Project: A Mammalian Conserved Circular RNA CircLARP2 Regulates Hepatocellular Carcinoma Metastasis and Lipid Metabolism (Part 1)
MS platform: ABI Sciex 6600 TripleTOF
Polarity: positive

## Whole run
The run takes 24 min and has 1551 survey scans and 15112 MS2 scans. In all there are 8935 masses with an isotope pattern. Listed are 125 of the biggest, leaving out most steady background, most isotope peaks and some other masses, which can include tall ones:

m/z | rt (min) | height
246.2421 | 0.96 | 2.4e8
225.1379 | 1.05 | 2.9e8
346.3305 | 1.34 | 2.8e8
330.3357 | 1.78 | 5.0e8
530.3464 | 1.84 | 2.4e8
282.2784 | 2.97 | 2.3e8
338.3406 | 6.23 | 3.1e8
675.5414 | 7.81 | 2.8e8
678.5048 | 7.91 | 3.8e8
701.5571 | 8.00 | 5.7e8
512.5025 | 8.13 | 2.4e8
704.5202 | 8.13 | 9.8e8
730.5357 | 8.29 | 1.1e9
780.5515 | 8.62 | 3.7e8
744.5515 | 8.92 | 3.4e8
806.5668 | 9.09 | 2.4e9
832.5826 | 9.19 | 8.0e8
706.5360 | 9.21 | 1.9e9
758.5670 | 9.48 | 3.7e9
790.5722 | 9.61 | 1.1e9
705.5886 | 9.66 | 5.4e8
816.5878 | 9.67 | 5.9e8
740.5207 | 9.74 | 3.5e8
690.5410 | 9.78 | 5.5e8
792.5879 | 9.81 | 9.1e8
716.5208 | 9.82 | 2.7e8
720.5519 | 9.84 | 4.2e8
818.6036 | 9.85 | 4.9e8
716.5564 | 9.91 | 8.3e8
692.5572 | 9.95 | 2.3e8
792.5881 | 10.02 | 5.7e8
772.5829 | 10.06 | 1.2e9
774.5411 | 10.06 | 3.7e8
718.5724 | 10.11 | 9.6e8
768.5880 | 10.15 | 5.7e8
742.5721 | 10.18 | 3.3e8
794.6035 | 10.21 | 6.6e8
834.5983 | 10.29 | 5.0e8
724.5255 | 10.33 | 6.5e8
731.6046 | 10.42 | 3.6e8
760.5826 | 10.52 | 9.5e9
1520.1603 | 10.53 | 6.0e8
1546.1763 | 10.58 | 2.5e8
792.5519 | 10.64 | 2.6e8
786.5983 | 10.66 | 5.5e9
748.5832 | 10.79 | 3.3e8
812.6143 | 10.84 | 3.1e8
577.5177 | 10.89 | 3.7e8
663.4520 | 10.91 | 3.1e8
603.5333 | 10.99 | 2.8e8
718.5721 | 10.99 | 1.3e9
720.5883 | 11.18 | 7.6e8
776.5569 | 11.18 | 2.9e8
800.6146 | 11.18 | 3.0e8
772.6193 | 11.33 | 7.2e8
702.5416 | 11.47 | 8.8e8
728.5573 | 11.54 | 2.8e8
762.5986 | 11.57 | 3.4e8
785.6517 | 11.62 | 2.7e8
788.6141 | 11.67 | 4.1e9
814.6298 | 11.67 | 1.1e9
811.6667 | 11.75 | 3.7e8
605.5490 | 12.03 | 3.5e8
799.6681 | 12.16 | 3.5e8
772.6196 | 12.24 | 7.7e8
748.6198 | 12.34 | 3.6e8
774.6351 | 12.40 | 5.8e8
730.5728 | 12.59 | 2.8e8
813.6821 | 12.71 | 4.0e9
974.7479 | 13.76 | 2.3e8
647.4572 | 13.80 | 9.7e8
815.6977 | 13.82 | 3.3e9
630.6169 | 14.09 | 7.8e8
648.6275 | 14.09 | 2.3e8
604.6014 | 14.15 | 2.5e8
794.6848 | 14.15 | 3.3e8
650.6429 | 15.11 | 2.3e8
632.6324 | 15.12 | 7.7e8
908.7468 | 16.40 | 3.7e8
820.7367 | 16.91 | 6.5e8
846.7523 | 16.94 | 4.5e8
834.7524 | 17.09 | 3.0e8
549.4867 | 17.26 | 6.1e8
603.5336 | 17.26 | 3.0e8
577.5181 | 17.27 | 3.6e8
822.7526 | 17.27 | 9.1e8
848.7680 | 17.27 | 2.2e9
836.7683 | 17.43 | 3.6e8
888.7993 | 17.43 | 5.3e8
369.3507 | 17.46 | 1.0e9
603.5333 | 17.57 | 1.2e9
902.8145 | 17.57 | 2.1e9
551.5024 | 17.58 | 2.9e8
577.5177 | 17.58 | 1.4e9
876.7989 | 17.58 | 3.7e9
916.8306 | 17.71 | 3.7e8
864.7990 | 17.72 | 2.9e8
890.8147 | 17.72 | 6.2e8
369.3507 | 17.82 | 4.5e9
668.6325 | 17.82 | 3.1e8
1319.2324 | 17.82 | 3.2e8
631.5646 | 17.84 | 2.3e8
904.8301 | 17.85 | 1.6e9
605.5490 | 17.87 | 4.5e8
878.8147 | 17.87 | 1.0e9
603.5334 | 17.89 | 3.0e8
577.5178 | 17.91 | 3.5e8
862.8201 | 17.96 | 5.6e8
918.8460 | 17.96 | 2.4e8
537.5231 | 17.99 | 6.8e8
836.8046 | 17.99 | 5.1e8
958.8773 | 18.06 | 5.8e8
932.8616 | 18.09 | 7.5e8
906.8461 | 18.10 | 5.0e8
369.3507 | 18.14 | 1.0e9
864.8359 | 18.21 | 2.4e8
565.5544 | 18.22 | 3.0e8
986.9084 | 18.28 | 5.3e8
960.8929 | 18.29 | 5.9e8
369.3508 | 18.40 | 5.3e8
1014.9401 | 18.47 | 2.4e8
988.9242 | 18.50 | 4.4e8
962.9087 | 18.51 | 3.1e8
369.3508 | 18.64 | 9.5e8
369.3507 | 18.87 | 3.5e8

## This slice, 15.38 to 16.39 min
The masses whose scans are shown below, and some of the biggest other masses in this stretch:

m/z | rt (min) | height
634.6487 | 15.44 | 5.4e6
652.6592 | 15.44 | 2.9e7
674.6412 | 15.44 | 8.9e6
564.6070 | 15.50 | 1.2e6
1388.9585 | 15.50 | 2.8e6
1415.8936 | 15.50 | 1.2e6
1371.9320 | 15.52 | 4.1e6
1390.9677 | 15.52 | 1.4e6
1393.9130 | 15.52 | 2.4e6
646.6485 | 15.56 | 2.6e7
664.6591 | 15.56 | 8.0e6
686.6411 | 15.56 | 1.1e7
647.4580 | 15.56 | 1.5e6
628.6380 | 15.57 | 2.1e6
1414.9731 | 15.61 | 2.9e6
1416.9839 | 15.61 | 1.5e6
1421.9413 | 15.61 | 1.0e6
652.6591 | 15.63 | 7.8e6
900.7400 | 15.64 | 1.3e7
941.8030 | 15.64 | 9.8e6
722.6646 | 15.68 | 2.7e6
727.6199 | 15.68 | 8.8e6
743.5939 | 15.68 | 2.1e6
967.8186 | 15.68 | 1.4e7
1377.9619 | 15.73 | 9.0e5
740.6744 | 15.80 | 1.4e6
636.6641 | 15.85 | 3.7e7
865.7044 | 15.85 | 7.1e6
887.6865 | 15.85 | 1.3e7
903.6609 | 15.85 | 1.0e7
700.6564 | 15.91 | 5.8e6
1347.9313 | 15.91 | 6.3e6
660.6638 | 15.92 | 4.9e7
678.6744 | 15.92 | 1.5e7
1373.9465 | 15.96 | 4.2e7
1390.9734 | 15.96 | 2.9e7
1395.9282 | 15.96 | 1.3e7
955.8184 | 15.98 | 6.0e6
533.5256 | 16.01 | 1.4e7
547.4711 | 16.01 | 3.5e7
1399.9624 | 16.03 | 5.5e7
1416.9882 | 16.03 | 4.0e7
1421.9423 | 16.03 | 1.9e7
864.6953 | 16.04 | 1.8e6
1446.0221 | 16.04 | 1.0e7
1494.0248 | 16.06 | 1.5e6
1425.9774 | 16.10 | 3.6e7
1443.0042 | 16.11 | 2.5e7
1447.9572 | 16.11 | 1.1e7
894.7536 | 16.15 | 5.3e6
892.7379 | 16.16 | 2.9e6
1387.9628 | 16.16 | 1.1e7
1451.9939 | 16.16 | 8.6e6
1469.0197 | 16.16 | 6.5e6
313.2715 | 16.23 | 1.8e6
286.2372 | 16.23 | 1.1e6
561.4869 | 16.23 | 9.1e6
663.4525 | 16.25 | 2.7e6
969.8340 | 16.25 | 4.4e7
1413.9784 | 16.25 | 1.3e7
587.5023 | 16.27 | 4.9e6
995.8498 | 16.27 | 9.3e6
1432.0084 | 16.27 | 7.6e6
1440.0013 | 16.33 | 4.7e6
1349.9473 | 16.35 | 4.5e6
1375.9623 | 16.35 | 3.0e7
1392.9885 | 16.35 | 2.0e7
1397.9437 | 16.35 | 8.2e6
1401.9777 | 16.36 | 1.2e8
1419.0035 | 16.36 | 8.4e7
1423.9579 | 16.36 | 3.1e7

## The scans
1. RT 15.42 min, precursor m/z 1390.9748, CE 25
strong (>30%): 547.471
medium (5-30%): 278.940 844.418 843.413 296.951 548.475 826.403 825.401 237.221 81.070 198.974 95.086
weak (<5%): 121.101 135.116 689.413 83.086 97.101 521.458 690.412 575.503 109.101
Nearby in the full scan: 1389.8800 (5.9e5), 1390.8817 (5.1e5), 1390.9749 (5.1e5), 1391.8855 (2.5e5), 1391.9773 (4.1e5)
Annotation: Fragments with one fitting formula: 95.086 C7H11+, 81.070 C6H9+.

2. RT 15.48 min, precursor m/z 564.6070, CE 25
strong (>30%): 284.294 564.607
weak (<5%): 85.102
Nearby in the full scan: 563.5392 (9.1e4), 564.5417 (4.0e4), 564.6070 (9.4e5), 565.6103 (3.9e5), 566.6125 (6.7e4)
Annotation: Fragment formulas: 284.294 C18H38NO+, 85.102 C6H13+. Best ion formula, uncertain: C38H78NO+.
Chance of each structure for C38H77NO [M+H]+:
  CCCCCCCCCCCCCCCCCCCCNC(=O)CCCCCCCCCCCCCCCCC (in silico), p=0.10
  none of these, p=0.90

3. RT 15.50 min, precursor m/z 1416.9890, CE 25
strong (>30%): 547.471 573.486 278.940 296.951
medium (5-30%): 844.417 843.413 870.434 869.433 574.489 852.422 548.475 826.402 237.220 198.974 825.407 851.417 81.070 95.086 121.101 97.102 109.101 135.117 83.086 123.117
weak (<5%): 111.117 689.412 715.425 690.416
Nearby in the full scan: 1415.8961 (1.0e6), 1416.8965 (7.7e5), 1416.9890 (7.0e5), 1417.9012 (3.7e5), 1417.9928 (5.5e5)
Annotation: Fragments with one fitting formula: 121.101 C9H13+, 109.101 C8H13+, 97.102 C7H13+, 95.086 C7H11+, 81.070 C6H9+. The spectrum may be mixed.

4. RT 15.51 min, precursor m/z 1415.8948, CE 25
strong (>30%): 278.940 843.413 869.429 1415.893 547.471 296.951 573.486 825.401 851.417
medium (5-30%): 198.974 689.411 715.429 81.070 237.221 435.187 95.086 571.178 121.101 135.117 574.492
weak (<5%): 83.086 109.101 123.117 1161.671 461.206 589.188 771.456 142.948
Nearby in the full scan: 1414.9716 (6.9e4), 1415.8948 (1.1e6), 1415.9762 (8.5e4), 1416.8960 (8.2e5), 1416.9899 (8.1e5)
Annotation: Fragments with one fitting formula: 135.117 C10H15+, 121.101 C9H13+, 95.086 C7H11+, 81.070 C6H9+.

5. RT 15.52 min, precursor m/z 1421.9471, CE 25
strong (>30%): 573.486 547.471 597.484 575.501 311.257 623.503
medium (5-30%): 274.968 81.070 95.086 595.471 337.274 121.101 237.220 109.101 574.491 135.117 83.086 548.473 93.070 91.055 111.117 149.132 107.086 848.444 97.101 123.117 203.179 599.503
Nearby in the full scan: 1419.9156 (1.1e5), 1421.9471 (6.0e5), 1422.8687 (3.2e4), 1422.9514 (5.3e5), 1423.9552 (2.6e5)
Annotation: Fragments with one fitting formula: 135.117 C10H15+, 121.101 C9H13+, 109.101 C8H13+, 95.086 C7H11+, 81.070 C6H9+.

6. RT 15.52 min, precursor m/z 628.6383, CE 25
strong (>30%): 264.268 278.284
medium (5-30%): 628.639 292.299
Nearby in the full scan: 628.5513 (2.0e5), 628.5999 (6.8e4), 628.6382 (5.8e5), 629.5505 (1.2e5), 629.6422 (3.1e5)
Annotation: Best ion formula, uncertain: C43H82NO+.

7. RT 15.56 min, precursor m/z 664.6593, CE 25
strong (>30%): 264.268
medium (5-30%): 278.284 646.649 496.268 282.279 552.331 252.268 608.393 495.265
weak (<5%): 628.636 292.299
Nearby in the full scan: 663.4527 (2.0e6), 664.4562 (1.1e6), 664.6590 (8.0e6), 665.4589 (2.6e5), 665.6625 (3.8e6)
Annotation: Fragment formulas: 646.649 C43H84NO2+, 278.284 C19H36N+, 264.268 C18H34N+. Fragments are those of a ceramide. Mass fits Cer 18:1;O2/25:0, C43H85NO3, as [M+H]+. Double-bond positions are not determined.

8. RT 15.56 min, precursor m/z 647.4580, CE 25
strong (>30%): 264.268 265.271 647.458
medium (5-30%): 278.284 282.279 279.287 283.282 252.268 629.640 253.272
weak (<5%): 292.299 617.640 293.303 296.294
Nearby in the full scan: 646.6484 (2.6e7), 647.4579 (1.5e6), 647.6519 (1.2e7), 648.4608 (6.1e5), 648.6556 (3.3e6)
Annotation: Best ion formula, uncertain: C42H64O3P+. This scan alone may not settle the call. Some main peaks are unassigned, so the spectrum may be mixed. The spectrum may be mixed.

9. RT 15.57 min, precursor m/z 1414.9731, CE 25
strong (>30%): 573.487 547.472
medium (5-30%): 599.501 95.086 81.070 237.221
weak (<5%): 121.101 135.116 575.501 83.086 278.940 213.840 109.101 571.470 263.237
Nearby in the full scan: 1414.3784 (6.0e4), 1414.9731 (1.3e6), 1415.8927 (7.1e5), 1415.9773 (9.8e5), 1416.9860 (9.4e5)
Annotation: Fragment formulas: 95.086 C7H11+, 81.070 C6H9+. Best ion formula, uncertain: C77H142NO17P2+. Some main peaks are unassigned, so the spectrum may be mixed.

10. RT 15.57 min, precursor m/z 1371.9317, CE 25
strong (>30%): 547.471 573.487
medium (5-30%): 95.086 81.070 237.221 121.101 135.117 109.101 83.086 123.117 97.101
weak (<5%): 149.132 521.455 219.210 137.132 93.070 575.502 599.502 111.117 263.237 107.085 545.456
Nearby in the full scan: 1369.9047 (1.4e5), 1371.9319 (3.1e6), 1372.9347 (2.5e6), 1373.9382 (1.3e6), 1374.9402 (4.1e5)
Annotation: Best ion formula, uncertain: C75H137O17P2+. Another ion of the same compound would help confirm this. Some main peaks are unassigned, so the spectrum may be mixed.

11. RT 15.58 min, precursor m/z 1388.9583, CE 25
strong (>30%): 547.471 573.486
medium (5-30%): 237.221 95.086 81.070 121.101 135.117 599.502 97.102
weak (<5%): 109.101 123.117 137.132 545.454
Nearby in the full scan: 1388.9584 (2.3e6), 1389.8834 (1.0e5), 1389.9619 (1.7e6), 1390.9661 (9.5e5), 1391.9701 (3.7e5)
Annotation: Appears at about the same time as scan 10, and together they fit one molecule, C75H136O17P2, as [M+H]+ there and [M+NH4]+ here. So this ion is probably C75H140NO17P2+.

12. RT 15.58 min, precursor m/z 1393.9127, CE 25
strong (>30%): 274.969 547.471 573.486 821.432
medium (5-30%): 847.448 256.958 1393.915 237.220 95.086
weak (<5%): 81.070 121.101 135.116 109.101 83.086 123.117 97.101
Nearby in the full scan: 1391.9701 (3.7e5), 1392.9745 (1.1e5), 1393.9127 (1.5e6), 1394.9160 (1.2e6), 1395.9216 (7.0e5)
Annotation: Appears at about the same time as scan 10, and the two masses fit one molecule, C75H136O17P2, as [M+H]+ there and [M+Na]+ here. Assigned ions: 274.969 C3H10NaO9P2+, 256.958 C3H8NaO8P2+, 95.086 C7H11+, 81.070 C6H9+. A weak lead: CL 66:5, C75H136O17P2, [M+Na]+. Some main peaks are unassigned, so the spectrum may be mixed.

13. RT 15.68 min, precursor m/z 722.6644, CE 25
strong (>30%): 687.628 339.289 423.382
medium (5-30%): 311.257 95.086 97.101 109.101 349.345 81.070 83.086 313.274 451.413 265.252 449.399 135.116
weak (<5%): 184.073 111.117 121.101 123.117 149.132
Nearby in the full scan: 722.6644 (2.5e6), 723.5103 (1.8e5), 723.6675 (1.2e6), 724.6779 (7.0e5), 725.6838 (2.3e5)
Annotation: Assigned product ions: 687.628 C45H83O4+, 339.289 C21H39O3+. DG 18:1_24:1, C45H84O5, [M+NH4]+; diacylglycerol by its class-specific fragments.

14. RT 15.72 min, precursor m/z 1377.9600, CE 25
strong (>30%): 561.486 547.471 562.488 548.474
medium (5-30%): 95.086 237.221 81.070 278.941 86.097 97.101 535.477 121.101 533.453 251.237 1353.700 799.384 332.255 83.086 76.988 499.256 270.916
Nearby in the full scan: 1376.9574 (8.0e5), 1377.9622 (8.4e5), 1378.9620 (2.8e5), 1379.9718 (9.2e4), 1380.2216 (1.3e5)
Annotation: Fragments with one fitting formula: 121.101 C9H13+, 97.101 C7H13+, 95.086 C7H11+, 86.097 C5H12N+, 81.070 C6H9+.

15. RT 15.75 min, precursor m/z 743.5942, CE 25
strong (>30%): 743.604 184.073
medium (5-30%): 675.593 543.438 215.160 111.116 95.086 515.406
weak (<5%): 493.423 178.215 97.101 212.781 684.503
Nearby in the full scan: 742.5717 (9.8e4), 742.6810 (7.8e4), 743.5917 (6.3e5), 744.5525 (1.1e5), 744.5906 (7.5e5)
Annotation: Elutes with scan 13, and together they fit one molecule, C45H84O5, as [M+NH4]+ there and [M+K]+ here. From this scan alone: Fragments with one fitting formula: 111.116 C8H15+, 97.101 C7H13+, 95.086 C7H11+.

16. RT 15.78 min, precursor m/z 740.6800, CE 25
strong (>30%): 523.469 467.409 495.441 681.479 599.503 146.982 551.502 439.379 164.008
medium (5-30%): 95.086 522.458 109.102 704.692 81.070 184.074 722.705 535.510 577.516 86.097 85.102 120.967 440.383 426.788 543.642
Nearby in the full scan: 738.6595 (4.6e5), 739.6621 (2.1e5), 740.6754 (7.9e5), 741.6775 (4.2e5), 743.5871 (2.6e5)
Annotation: Fragments with one fitting formula: 109.102 C8H13+, 95.086 C7H11+, 86.097 C5H12N+, 85.102 C6H13+, 81.070 C6H9+.

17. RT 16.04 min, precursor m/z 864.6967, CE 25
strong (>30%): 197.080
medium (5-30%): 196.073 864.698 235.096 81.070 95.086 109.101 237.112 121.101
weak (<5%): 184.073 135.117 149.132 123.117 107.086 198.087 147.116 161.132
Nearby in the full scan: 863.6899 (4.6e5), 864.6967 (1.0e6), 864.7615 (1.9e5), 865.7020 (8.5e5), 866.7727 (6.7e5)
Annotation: Fragments with one fitting formula: 121.101 C9H13+, 109.101 C8H13+, 95.086 C7H11+, 81.070 C6H9+.

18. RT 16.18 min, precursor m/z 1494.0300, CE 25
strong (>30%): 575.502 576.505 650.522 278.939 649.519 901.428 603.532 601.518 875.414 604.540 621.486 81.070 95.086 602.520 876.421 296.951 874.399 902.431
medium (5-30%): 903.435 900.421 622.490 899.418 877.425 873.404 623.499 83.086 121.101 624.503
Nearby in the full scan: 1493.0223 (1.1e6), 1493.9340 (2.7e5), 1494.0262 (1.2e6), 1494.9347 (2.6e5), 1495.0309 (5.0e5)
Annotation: Fragments with one fitting formula: 121.101 C9H13+, 95.086 C7H11+, 83.086 C6H11+, 81.070 C6H9+.

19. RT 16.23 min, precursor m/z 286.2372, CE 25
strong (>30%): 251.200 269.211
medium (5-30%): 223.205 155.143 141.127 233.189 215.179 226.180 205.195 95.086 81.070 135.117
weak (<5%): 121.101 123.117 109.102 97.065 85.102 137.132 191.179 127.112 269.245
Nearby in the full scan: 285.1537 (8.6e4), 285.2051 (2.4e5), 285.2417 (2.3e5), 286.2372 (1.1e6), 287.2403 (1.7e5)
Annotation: Peaks explained: 269.211 C16H29O3+, 251.200 C16H27O2+, 223.205 C15H27O+, 155.143 C10H19O+. C16H32NO3+; most likely C16H28O3 as [M+NH4]+. No structure assigned.

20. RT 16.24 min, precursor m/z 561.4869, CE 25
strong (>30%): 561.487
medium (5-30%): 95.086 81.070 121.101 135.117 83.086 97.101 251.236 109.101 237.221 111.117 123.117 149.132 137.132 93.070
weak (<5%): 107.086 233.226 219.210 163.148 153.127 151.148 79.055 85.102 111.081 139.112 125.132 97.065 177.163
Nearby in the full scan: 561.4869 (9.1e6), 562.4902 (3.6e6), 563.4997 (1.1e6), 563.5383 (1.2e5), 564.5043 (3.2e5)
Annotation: Assigned product ions: 95.086 C7H11+, 81.070 C6H9+. The ion is C36H65O4+.

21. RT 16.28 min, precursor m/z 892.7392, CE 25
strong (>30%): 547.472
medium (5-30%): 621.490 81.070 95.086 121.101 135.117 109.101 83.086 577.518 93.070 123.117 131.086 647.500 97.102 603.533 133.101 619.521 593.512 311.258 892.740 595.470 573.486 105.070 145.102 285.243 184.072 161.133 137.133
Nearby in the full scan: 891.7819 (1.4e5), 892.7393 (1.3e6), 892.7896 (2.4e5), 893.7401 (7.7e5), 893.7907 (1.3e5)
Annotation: Assigned ions: 621.490 C41H65O4+, 547.472 C35H63O4+, 81.070 C6H9+. C57H98NO6+; most likely C57H94O6 as [M+NH4]+. No structure assigned. Class: Glycerolipids.

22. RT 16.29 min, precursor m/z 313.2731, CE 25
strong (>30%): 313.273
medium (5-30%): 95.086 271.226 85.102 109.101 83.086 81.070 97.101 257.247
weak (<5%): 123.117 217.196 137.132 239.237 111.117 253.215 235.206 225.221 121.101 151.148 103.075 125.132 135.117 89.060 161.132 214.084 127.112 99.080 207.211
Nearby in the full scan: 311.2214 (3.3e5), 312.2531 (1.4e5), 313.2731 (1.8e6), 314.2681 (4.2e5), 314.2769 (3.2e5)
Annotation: Fragments: 109.101 C8H13+, 95.086 C7H11+, 85.102 C6H13+. The ion is C19H37O3+. Possibly formed in the source.

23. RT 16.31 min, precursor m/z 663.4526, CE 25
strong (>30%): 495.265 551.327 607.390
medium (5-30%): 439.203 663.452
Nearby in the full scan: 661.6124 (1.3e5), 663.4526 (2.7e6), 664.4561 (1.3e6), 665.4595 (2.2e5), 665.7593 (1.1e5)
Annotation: Assigned product ions: 607.390 C38H56O4P+, 551.327 C34H48O4P+, 495.265 C30H40O4P+. [M+H]+ of Tris(2,4-di-tert-butylphenyl)phosphate (C42H63O4P); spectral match. CC(C)(C)c1ccc(OP(=O)(Oc2ccc(C(C)(C)C)cc2C(C)(C)C)Oc2ccc(C(C)(C)C)cc2C(C)(C)C)c(C(C)(C)C)c1

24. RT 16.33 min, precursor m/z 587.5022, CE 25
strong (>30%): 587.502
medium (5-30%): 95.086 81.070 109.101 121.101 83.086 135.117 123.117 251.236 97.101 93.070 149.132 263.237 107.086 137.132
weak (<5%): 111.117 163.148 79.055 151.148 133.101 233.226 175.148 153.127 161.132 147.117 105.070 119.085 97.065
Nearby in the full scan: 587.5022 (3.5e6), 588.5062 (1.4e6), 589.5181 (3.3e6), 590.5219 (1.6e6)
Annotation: Fragments: 121.101 C9H13+, 109.101 C8H13+, 95.086 C7H11+, 81.070 C6H9+. The ion is C38H67O4+. Class: Glycerolipids.

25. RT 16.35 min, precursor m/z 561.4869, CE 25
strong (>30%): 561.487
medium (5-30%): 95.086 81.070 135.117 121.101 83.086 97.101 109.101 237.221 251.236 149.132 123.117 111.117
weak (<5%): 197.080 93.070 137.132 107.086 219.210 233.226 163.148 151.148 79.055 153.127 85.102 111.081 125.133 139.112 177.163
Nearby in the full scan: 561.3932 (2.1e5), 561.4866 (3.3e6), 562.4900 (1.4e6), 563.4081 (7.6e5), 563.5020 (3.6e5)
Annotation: The ion is C36H65O4+.

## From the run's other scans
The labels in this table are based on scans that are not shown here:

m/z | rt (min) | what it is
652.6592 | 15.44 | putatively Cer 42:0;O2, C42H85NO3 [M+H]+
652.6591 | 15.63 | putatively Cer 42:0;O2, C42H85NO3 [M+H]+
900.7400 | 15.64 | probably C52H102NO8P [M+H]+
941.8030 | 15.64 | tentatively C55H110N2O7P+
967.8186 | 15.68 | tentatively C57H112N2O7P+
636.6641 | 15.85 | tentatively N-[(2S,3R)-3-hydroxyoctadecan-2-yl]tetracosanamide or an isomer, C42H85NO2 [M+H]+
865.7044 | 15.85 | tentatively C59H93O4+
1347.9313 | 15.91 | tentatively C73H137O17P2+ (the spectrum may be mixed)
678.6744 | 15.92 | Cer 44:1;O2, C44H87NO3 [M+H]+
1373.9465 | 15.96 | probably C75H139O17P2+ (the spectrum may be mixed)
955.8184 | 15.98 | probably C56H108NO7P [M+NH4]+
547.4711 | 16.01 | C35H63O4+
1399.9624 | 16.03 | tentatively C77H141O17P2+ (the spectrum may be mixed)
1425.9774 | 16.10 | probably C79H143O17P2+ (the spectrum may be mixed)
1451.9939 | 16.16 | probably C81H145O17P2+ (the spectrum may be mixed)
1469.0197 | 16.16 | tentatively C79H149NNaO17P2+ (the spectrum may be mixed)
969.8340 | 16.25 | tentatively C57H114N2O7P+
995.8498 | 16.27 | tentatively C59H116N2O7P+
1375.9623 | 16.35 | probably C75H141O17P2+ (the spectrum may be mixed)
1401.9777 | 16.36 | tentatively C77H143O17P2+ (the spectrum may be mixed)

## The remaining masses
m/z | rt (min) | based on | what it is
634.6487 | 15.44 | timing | probably [M+H-H2O]+ of the molecule that gives 652.6592 (putatively Cer 42:0;O2)
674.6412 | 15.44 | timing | probably [M+Na]+ of the molecule that gives 652.6592 (putatively Cer 42:0;O2)
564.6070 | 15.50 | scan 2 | tentatively C38H78NO+
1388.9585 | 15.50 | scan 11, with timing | probably [M+NH4]+ of the molecule that gives 1393.9130 (tentatively CL 66:5)
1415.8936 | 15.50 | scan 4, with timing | probably [M+2Na-H]+ of the molecule that gives 1393.9130 (tentatively CL 66:5)
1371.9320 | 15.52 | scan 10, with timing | probably [M+H]+ of the molecule that gives 1393.9130 (tentatively CL 66:5)
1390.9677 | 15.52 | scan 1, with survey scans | probably an isotope peak of 1388.9585
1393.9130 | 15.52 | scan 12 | tentatively CL 66:5, C75H136O17P2 [M+Na]+ (the spectrum may be mixed)
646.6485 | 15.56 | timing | probably [M+H-H2O]+ of the molecule that gives 664.6591 (Cer 18:1;O2/25:0)
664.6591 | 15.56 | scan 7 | Cer 18:1;O2/25:0, C43H85NO3 [M+H]+
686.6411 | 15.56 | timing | probably [M+Na]+ of the molecule that gives 664.6591 (Cer 18:1;O2/25:0)
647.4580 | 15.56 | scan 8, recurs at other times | tentatively C42H64O3P+ (the spectrum may be mixed) (perhaps background, or a peak's tail)
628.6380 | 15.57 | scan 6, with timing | probably [M+H-2H2O]+ of the molecule that gives 664.6591 (Cer 18:1;O2/25:0)
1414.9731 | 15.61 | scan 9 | tentatively C77H142NO17P2+ (the spectrum may be mixed)
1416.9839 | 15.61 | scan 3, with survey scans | probably an isotope peak of 1414.9731
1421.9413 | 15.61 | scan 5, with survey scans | probably an isotope peak of 1419.9270
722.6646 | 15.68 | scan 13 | DG 18:1_24:1, C45H84O5 [M+NH4]+
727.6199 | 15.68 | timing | probably [M+Na]+ of the molecule that gives 722.6646 (DG 18:1_24:1)
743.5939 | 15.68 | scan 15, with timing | probably [M+K]+ of the molecule that gives 722.6646 (DG 18:1_24:1)
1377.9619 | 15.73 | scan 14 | unknown
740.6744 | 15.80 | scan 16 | unknown
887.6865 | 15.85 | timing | probably [M+Na]+ of the molecule that gives 865.7044 (tentatively C59H92O4)
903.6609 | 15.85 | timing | probably [M+K]+ of the molecule that gives 865.7044 (tentatively C59H92O4)
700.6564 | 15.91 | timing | probably [M+Na]+ of the molecule that gives 678.6744 (Cer 44:1;O2)
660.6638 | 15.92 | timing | probably [M+H-H2O]+ of the molecule that gives 678.6744 (Cer 44:1;O2)
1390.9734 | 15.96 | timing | probably [M+NH4]+ of the molecule that gives 1373.9465 (C75H138O17P2)
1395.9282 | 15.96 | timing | probably [M+Na]+ of the molecule that gives 1373.9465 (C75H138O17P2)
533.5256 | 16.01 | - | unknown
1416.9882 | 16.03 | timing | probably [M+NH4]+ of the molecule that gives 1399.9624 (tentatively C77H140O17P2)
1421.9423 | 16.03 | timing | probably [M+Na]+ of the molecule that gives 1399.9624 (tentatively C77H140O17P2)
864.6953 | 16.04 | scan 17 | unknown
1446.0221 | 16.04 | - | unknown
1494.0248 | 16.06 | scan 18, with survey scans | probably an isotope peak of 1493.0205
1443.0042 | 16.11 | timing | probably [M+NH4]+ of the molecule that gives 1425.9774 (C79H142O17P2)
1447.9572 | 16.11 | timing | probably [M+Na]+ of the molecule that gives 1425.9774 (C79H142O17P2)
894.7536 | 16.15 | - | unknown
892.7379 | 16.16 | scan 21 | probably C57H94O6 [M+NH4]+
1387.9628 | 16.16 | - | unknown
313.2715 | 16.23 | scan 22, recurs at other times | C19H37O3+ (perhaps background, or a peak's tail)
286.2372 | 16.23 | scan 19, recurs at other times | probably C16H28O3 [M+NH4]+ (perhaps background, or a peak's tail)
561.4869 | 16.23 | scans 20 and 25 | C36H65O4+
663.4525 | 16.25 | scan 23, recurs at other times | putatively Tris(2,4-di-tert-butylphenyl)phosphate, C42H63O4P [M+H]+, usually a lab contaminant (perhaps background, or a peak's tail)
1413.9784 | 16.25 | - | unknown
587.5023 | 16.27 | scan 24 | C38H67O4+
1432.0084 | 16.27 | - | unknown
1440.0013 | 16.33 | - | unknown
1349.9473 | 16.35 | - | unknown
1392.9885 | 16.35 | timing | probably [M+NH4]+ of the molecule that gives 1375.9623 (C75H140O17P2)
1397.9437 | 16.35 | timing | probably [M+Na]+ of the molecule that gives 1375.9623 (C75H140O17P2)
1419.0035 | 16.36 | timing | probably [M+NH4]+ of the molecule that gives 1401.9777 (tentatively C77H142O17P2)
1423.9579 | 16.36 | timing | probably [M+Na]+ of the molecule that gives 1401.9777 (tentatively C77H142O17P2)

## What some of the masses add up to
- At 15.44 min, 3 masses probably come from one molecule, putatively Cer 42:0;O2 (C42H85NO3): 652.6592 [M+H]+, 674.6412 [M+Na]+ and 634.6487 [M+H-H2O]+.
- At 15.52 min, 4 masses probably come from one molecule, tentatively CL 66:5 (C75H136O17P2): 1393.9130 [M+Na]+, 1371.9320 [M+H]+, 1388.9585 [M+NH4]+ and 1415.8936 [M+2Na-H]+.
- At 15.56 min, 4 masses probably come from one molecule, Cer 18:1;O2/25:0 (C43H85NO3): 664.6591 [M+H]+, 686.6411 [M+Na]+, 646.6485 [M+H-H2O]+ and 628.6380 [M+H-2H2O]+.
- At 15.68 min, 3 masses probably come from one molecule, DG 18:1_24:1 (C45H84O5): 722.6646 [M+NH4]+, 727.6199 [M+Na]+ and 743.5939 [M+K]+.
- At 15.85 min, 3 masses probably come from one molecule, C59H92O4: 865.7044 [M+H]+, 887.6865 [M+Na]+ and 903.6609 [M+K]+.
- At 15.92 min, 3 masses probably come from one molecule, Cer 44:1;O2 (C44H87NO3): 678.6744 [M+H]+, 700.6564 [M+Na]+ and 660.6638 [M+H-H2O]+.
- At 15.96 min, 3 masses probably come from one molecule, C75H138O17P2: 1373.9465 [M+H]+, 1395.9282 [M+Na]+ and 1390.9734 [M+NH4]+.
- At 16.03 min, 3 masses probably come from one molecule, C77H140O17P2: 1399.9624 [M+H]+, 1421.9423 [M+Na]+ and 1416.9882 [M+NH4]+.
- At 16.10 min, 3 masses probably come from one molecule, C79H142O17P2: 1425.9774 [M+H]+, 1447.9572 [M+Na]+ and 1443.0042 [M+NH4]+.
- At 16.35 min, 3 masses probably come from one molecule, C75H140O17P2: 1375.9623 [M+H]+, 1397.9437 [M+Na]+ and 1392.9885 [M+NH4]+.
- At 16.36 min, 3 masses probably come from one molecule, C77H142O17P2: 1401.9777 [M+H]+, 1423.9579 [M+Na]+ and 1419.0035 [M+NH4]+.